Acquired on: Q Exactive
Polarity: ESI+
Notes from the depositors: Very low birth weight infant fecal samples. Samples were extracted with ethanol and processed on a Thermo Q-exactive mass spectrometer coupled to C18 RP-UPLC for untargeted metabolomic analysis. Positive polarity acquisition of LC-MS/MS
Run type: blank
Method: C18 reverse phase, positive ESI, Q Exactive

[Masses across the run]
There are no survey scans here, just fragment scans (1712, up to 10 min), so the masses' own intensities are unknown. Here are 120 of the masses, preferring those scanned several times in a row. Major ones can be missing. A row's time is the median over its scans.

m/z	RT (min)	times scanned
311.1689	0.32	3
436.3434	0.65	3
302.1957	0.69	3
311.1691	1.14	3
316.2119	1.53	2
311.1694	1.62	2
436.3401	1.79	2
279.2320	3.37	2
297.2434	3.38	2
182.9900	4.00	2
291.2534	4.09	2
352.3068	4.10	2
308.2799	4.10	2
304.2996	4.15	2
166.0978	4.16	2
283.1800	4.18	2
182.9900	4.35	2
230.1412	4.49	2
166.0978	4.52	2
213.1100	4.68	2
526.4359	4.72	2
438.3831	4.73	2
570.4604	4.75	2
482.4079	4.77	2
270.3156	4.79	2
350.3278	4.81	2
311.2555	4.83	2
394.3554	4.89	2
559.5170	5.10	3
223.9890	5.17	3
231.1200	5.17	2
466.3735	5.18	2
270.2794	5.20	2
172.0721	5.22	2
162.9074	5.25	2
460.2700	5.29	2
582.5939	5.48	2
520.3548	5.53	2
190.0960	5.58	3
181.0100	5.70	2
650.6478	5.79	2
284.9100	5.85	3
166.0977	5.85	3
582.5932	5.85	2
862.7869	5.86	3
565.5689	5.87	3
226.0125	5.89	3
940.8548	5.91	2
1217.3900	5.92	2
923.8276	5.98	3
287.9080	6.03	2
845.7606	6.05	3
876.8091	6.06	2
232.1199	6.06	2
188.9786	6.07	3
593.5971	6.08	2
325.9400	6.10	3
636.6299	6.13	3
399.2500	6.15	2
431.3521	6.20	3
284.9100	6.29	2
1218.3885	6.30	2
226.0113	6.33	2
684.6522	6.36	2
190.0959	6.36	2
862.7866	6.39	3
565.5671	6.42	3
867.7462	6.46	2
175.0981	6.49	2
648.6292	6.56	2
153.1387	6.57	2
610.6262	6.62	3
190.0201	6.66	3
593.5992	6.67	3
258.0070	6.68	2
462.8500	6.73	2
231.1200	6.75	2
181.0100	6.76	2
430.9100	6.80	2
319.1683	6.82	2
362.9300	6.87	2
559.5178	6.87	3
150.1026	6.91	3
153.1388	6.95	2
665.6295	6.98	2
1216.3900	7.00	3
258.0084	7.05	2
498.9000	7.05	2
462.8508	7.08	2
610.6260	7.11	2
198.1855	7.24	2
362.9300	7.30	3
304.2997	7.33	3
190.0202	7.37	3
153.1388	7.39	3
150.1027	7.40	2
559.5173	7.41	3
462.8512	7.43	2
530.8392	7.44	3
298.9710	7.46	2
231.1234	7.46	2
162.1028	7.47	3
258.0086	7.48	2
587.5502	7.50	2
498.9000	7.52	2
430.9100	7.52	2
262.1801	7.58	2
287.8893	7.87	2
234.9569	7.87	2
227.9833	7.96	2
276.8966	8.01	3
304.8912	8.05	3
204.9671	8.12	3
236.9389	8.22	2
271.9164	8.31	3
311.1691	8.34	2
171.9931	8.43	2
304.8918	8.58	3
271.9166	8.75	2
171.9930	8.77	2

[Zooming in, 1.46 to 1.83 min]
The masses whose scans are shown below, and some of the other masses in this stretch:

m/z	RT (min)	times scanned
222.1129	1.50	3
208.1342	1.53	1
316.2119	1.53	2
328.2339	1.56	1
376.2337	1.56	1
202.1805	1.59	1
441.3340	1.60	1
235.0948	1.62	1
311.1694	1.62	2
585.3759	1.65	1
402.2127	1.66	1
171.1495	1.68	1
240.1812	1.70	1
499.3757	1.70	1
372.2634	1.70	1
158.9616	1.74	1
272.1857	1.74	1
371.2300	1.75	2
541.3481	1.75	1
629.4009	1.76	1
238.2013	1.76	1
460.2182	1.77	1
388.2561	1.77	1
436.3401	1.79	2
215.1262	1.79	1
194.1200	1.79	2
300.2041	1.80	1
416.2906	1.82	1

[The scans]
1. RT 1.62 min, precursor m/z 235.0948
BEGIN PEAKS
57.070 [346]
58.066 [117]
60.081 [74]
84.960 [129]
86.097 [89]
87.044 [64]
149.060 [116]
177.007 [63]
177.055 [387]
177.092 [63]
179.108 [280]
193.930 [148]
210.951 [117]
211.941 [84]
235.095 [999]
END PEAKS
Small ions: 87.044 C4H7O2+, 86.097 C5H12N+, 60.081 C3H10N+, 58.066 C3H8N+, 57.070 C4H9+.

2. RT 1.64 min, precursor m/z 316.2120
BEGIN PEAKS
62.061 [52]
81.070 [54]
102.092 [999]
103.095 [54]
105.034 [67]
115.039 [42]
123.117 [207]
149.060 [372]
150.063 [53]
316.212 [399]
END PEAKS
C16H30NO5+; most likely C16H29NO5 as [M+H]+. No structure assigned. (p = 0.89). Class: Fatty Acyls.
Annotated peaks:
316.212 C16H30NO5+ (precursor)
149.060 C9H9O2+
123.117 C9H15+
115.039 C5H7O3+
105.034 C7H5O+
102.092 C5H12NO+
81.070 C6H9+
62.061 C2H8NO+
Candidates for C16H29NO5 [M+H]+, with the chance of each:
COC(=O)CCC(=O)OCCN1C(C)(C)CC(O)CC1(C)C, p=0.21
COC(=O)CCC(=O)OC1CC(C)(C)N(CCO)C(C)(C)C1 (in silico), p=0.06
none of these, p=0.73

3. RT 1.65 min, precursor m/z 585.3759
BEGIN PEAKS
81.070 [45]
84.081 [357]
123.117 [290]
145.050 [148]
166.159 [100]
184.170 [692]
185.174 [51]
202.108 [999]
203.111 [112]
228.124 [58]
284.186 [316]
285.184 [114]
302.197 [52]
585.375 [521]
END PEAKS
C30H53N2O9+; most likely C30H52N2O9 as [M+H]+. No structure assigned. This scan alone may not settle the call. (p = 0.73).
Annotated peaks:
585.375 C30H53N2O9+ (precursor)
302.197 C15H28NO5+
285.184 C19H25O2+
284.186 C15H26NO4+
228.124 C11H18NO4+
202.108 C9H16NO4+
184.170 C11H22NO+
166.159 C11H20N+
145.050 C6H9O4+
123.117 C9H15+
84.081 C5H10N+
81.070 C6H9+
Candidates for C30H52N2O9 [M+H]+, with the chance of each:
CC1(C)CC(O)CC(C)(C)N1CCOC(=O)CCC(=O)OC1CC(C)(C)N(CCOC(=O)CCC(=O)O)C(C)(C)C1 (in silico), p=0.12
none of these, p=0.88

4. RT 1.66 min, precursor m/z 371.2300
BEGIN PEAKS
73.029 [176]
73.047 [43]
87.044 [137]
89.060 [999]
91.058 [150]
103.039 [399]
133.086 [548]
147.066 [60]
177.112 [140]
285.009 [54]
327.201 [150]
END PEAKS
Tentatively Octaethylene glycol, OCCOCCOCCOCCOCCOCCOCCOCCO (C16H34O9, [M+H]+). (p = 0.63).
Annotated peaks:
327.201 C14H31O8+
177.112 C8H17O4+
147.066 C6H11O4+
133.086 C6H13O3+
103.039 C4H7O3+
89.060 C4H9O2+
87.044 C4H7O2+
73.029 C3H5O2+
Candidates for C16H34O9 [M+H]+, with the chance of each:
Octaethylene glycol, OCCOCCOCCOCCOCCOCCOCCOCCO, p=0.63
none of these, p=0.37

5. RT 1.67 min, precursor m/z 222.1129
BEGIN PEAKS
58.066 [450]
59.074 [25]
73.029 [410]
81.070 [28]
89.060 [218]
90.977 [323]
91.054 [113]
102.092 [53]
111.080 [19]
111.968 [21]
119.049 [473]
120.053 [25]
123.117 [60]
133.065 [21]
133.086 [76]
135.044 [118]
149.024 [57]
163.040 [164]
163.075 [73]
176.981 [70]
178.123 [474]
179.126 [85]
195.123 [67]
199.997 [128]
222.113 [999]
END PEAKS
Best ion formula, uncertain: C12H16NO3+. (p = 0.61).
Annotated peaks:
222.113 C12H16NO3+ (precursor)
178.123 C11H16NO+
163.075 C10H11O2+
163.040 C9H7O3+
149.024 C8H5O3+
135.044 C8H7O2+
133.065 C9H9O+
123.117 C9H15+
119.049 C8H7O+
111.080 C7H11O+
102.092 C5H12NO+
91.054 C7H7+
81.070 C6H9+
73.029 C3H5O2+
58.066 C3H8N+

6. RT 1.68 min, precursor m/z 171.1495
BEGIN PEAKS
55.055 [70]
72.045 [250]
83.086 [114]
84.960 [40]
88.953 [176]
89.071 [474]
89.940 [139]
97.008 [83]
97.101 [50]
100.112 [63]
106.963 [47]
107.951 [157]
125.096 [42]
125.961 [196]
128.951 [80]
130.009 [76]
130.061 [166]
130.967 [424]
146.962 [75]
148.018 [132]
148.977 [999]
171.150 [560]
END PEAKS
Best ion formula, uncertain: C9H19N2O+. Some main peaks are unassigned, so the spectrum may be mixed.

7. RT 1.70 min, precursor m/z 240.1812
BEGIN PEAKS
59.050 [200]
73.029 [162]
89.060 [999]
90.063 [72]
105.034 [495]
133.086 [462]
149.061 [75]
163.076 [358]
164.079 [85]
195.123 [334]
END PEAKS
Best ion formula, uncertain: C10H26NO5+. (p = 0.68). Class: Organooxygen compounds.
Annotated peaks:
195.123 C8H19O5+
89.060 C4H9O2+
73.029 C3H5O2+
59.050 C3H7O+
Candidates for C10H22O5 [M+NH4]+, with the chance of each:
3,6,9,12-Tetraoxatetradecan-1-ol, CCOCCOCCOCCOCCO, p=0.26
Tetraglyme, COCCOCCOCCOCCOC, p=0.05
none of these, p=0.69

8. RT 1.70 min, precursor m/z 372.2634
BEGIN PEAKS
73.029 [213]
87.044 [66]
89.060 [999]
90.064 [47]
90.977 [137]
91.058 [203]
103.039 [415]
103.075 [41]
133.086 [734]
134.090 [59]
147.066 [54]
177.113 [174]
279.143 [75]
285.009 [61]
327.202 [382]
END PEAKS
Small ions: 103.039 C4H7O3+, 89.060 C4H9O2+, 87.044 C4H7O2+, 73.029 C3H5O2+.

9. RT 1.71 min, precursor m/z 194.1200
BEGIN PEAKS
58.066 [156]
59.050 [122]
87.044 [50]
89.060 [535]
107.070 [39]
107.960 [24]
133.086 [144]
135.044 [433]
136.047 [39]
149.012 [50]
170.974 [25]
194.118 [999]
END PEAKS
C11H16NO2+; most likely C11H15NO2 as [M+H]+. No structure assigned. (p = 0.87).
Annotated peaks:
194.118 C11H16NO2+ (precursor)
135.044 C8H7O2+
87.044 C4H7O2+
59.050 C3H7O+
58.066 C3H8N+

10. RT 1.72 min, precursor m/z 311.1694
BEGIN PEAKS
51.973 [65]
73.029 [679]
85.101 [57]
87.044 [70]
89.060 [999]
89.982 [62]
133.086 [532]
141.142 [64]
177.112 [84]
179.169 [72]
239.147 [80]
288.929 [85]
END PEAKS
Tentatively O=COCCOCCOCCOCCOCCOCCO or a related isomer (C13H26O8, [M+H]+). (p = 0.52). Class: Carboxylic acids and derivatives.
Annotated peaks:
177.112 C8H17O4+
133.086 C6H13O3+
89.060 C4H9O2+
87.044 C4H7O2+
85.101 C6H13+
73.029 C3H5O2+
Candidates for C13H26O8 [M+H]+, with the chance of each:
O=COCCOCCOCCOCCOCCOCCO, p=0.41
O=C(O)CCOCCOCCOCCOCCOCCO, p=0.03
none of these, p=0.56

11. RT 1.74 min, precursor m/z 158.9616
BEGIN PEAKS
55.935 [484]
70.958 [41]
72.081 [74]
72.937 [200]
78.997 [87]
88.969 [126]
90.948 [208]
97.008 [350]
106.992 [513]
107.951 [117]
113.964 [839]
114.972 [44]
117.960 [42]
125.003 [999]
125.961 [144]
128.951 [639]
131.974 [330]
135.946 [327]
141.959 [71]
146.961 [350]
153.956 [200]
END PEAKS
Reads as salt cluster ion. (p = 0.80)

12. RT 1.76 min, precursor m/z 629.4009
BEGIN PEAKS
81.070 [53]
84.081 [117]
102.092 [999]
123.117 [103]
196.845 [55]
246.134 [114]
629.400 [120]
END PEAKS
Best ion formula, uncertain: C32H57N2O10+. (p = 0.60).
Annotated peaks:
629.400 C32H57N2O10+ (precursor)
246.134 C11H20NO5+
123.117 C9H15+
102.092 C5H12NO+
84.081 C5H10N+
81.070 C6H9+
Candidates for C32H56N2O10 [M+H]+, with the chance of each:
CC1(C)CC(OC(=O)CCC(=O)OCCOC(=O)CCC(=O)OC2CC(C)(C)N(CCO)C(C)(C)C2)CC(C)(C)N1CCO (in silico), p=0.14
none of these, p=0.86

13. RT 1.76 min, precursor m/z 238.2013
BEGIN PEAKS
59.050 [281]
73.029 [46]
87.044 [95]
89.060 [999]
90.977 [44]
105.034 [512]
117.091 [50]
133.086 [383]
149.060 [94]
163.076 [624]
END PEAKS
Best ion formula, uncertain: C11H28NO4+. This spectrum alone may not be enough to confirm it.

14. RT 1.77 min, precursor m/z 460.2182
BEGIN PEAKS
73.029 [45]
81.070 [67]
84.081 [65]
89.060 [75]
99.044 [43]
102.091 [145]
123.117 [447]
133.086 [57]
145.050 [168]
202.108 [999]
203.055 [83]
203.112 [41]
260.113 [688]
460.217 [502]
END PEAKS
Best ion formula, uncertain: C21H34NO10+. (p = 0.58).
Annotated peaks:
460.217 C21H34NO10+ (precursor)
260.113 C11H18NO6+
203.055 C8H11O6+
202.108 C9H16NO4+
145.050 C6H9O4+
133.086 C6H13O3+
123.117 C9H15+
102.091 C5H12NO+
99.044 C5H7O2+
89.060 C4H9O2+
84.081 C5H10N+
81.070 C6H9+
73.029 C3H5O2+
Candidates for C21H33NO10 [M+H]+, with the chance of each:
CC1(C)CC(OC(=O)CCC(=O)O)CC(C)(C)N1CCOC(=O)CCC(=O)OCC(=O)O (in silico), p=0.11
none of these, p=0.89

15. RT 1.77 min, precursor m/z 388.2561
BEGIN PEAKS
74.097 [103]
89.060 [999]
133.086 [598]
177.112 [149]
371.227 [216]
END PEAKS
[M+NH4]+ of C16H34O9, probably Octaethylene glycol, OCCOCCOCCOCCOCCOCCOCCOCCO. (p = 0.89). Class: Organooxygen compounds.
Annotated peaks:
371.227 C16H35O9+
177.112 C8H17O4+ from *CCOCCOCCOCCO
133.086 C6H13O3+ from *CCOCCOCCO
89.060 C4H9O2+ from *CCOCCO
Candidates for C16H34O9 [M+NH4]+, with the chance of each:
Octaethylene glycol, OCCOCCOCCOCCOCCOCCOCCOCCO, p=0.89
none of these, p=0.11

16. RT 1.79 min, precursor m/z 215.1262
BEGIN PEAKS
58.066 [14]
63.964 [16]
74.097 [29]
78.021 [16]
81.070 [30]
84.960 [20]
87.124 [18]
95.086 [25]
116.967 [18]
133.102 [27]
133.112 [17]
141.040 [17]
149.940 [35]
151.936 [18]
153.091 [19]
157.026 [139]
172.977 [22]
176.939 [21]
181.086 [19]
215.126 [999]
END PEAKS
Small ions: 95.086 C7H11+, 74.097 C4H12N+, 58.066 C3H8N+.

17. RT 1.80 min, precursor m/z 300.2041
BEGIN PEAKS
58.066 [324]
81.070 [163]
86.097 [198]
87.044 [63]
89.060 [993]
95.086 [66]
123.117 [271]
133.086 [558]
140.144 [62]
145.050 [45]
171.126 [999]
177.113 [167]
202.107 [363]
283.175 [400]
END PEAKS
Best ion formula, uncertain: C12H30NO7+. This scan alone may not settle the call. (p = 0.69).
Annotated peaks:
283.175 C12H27O7+
202.107 C9H16NO4+
145.050 C6H9O4+
133.086 C6H13O3+
123.117 C9H15+
95.086 C7H11+
89.060 C4H9O2+
87.044 C4H7O2+
81.070 C6H9+

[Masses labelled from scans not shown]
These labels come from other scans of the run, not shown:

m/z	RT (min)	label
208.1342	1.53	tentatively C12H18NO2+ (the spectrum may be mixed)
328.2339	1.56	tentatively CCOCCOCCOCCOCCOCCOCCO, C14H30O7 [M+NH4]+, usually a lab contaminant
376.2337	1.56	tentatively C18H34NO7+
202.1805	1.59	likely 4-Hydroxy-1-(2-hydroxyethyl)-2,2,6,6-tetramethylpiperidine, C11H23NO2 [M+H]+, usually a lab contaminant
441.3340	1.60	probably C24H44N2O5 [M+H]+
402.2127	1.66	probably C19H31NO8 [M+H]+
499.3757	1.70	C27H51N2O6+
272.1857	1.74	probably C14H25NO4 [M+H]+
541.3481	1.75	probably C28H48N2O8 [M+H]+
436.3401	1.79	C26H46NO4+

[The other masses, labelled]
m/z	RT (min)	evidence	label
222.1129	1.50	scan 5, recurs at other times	tentatively C12H16NO3+ (perhaps background, or a peak's tail)
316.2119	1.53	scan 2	probably C16H29NO5 [M+H]+
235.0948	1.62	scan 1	not assigned
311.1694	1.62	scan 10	tentatively O=COCCOCCOCCOCCOCCOCCO or an isomer, C13H26O8 [M+H]+, usually a lab contaminant
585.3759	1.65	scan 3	probably C30H52N2O9 [M+H]+
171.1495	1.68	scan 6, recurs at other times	tentatively C9H19N2O+ (the spectrum may be mixed) (perhaps background, or a peak's tail)
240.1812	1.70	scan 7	tentatively C10H26NO5+
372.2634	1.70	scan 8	not assigned
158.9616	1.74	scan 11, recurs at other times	probably a salt cluster ion (perhaps background, or a peak's tail)
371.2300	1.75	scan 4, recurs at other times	tentatively Octaethylene glycol, C16H34O9 [M+H]+, usually a lab contaminant (perhaps background, or a peak's tail)
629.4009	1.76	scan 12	tentatively C32H57N2O10+
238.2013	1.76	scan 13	tentatively C11H28NO4+
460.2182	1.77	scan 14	tentatively C21H34NO10+
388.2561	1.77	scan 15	likely Octaethylene glycol, C16H34O9 [M+NH4]+, usually a lab contaminant
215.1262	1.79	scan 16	not assigned
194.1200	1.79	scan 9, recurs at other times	probably C11H15NO2 [M+H]+ (perhaps background, or a peak's tail)
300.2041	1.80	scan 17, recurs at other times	tentatively C12H30NO7+ (perhaps background, or a peak's tail)
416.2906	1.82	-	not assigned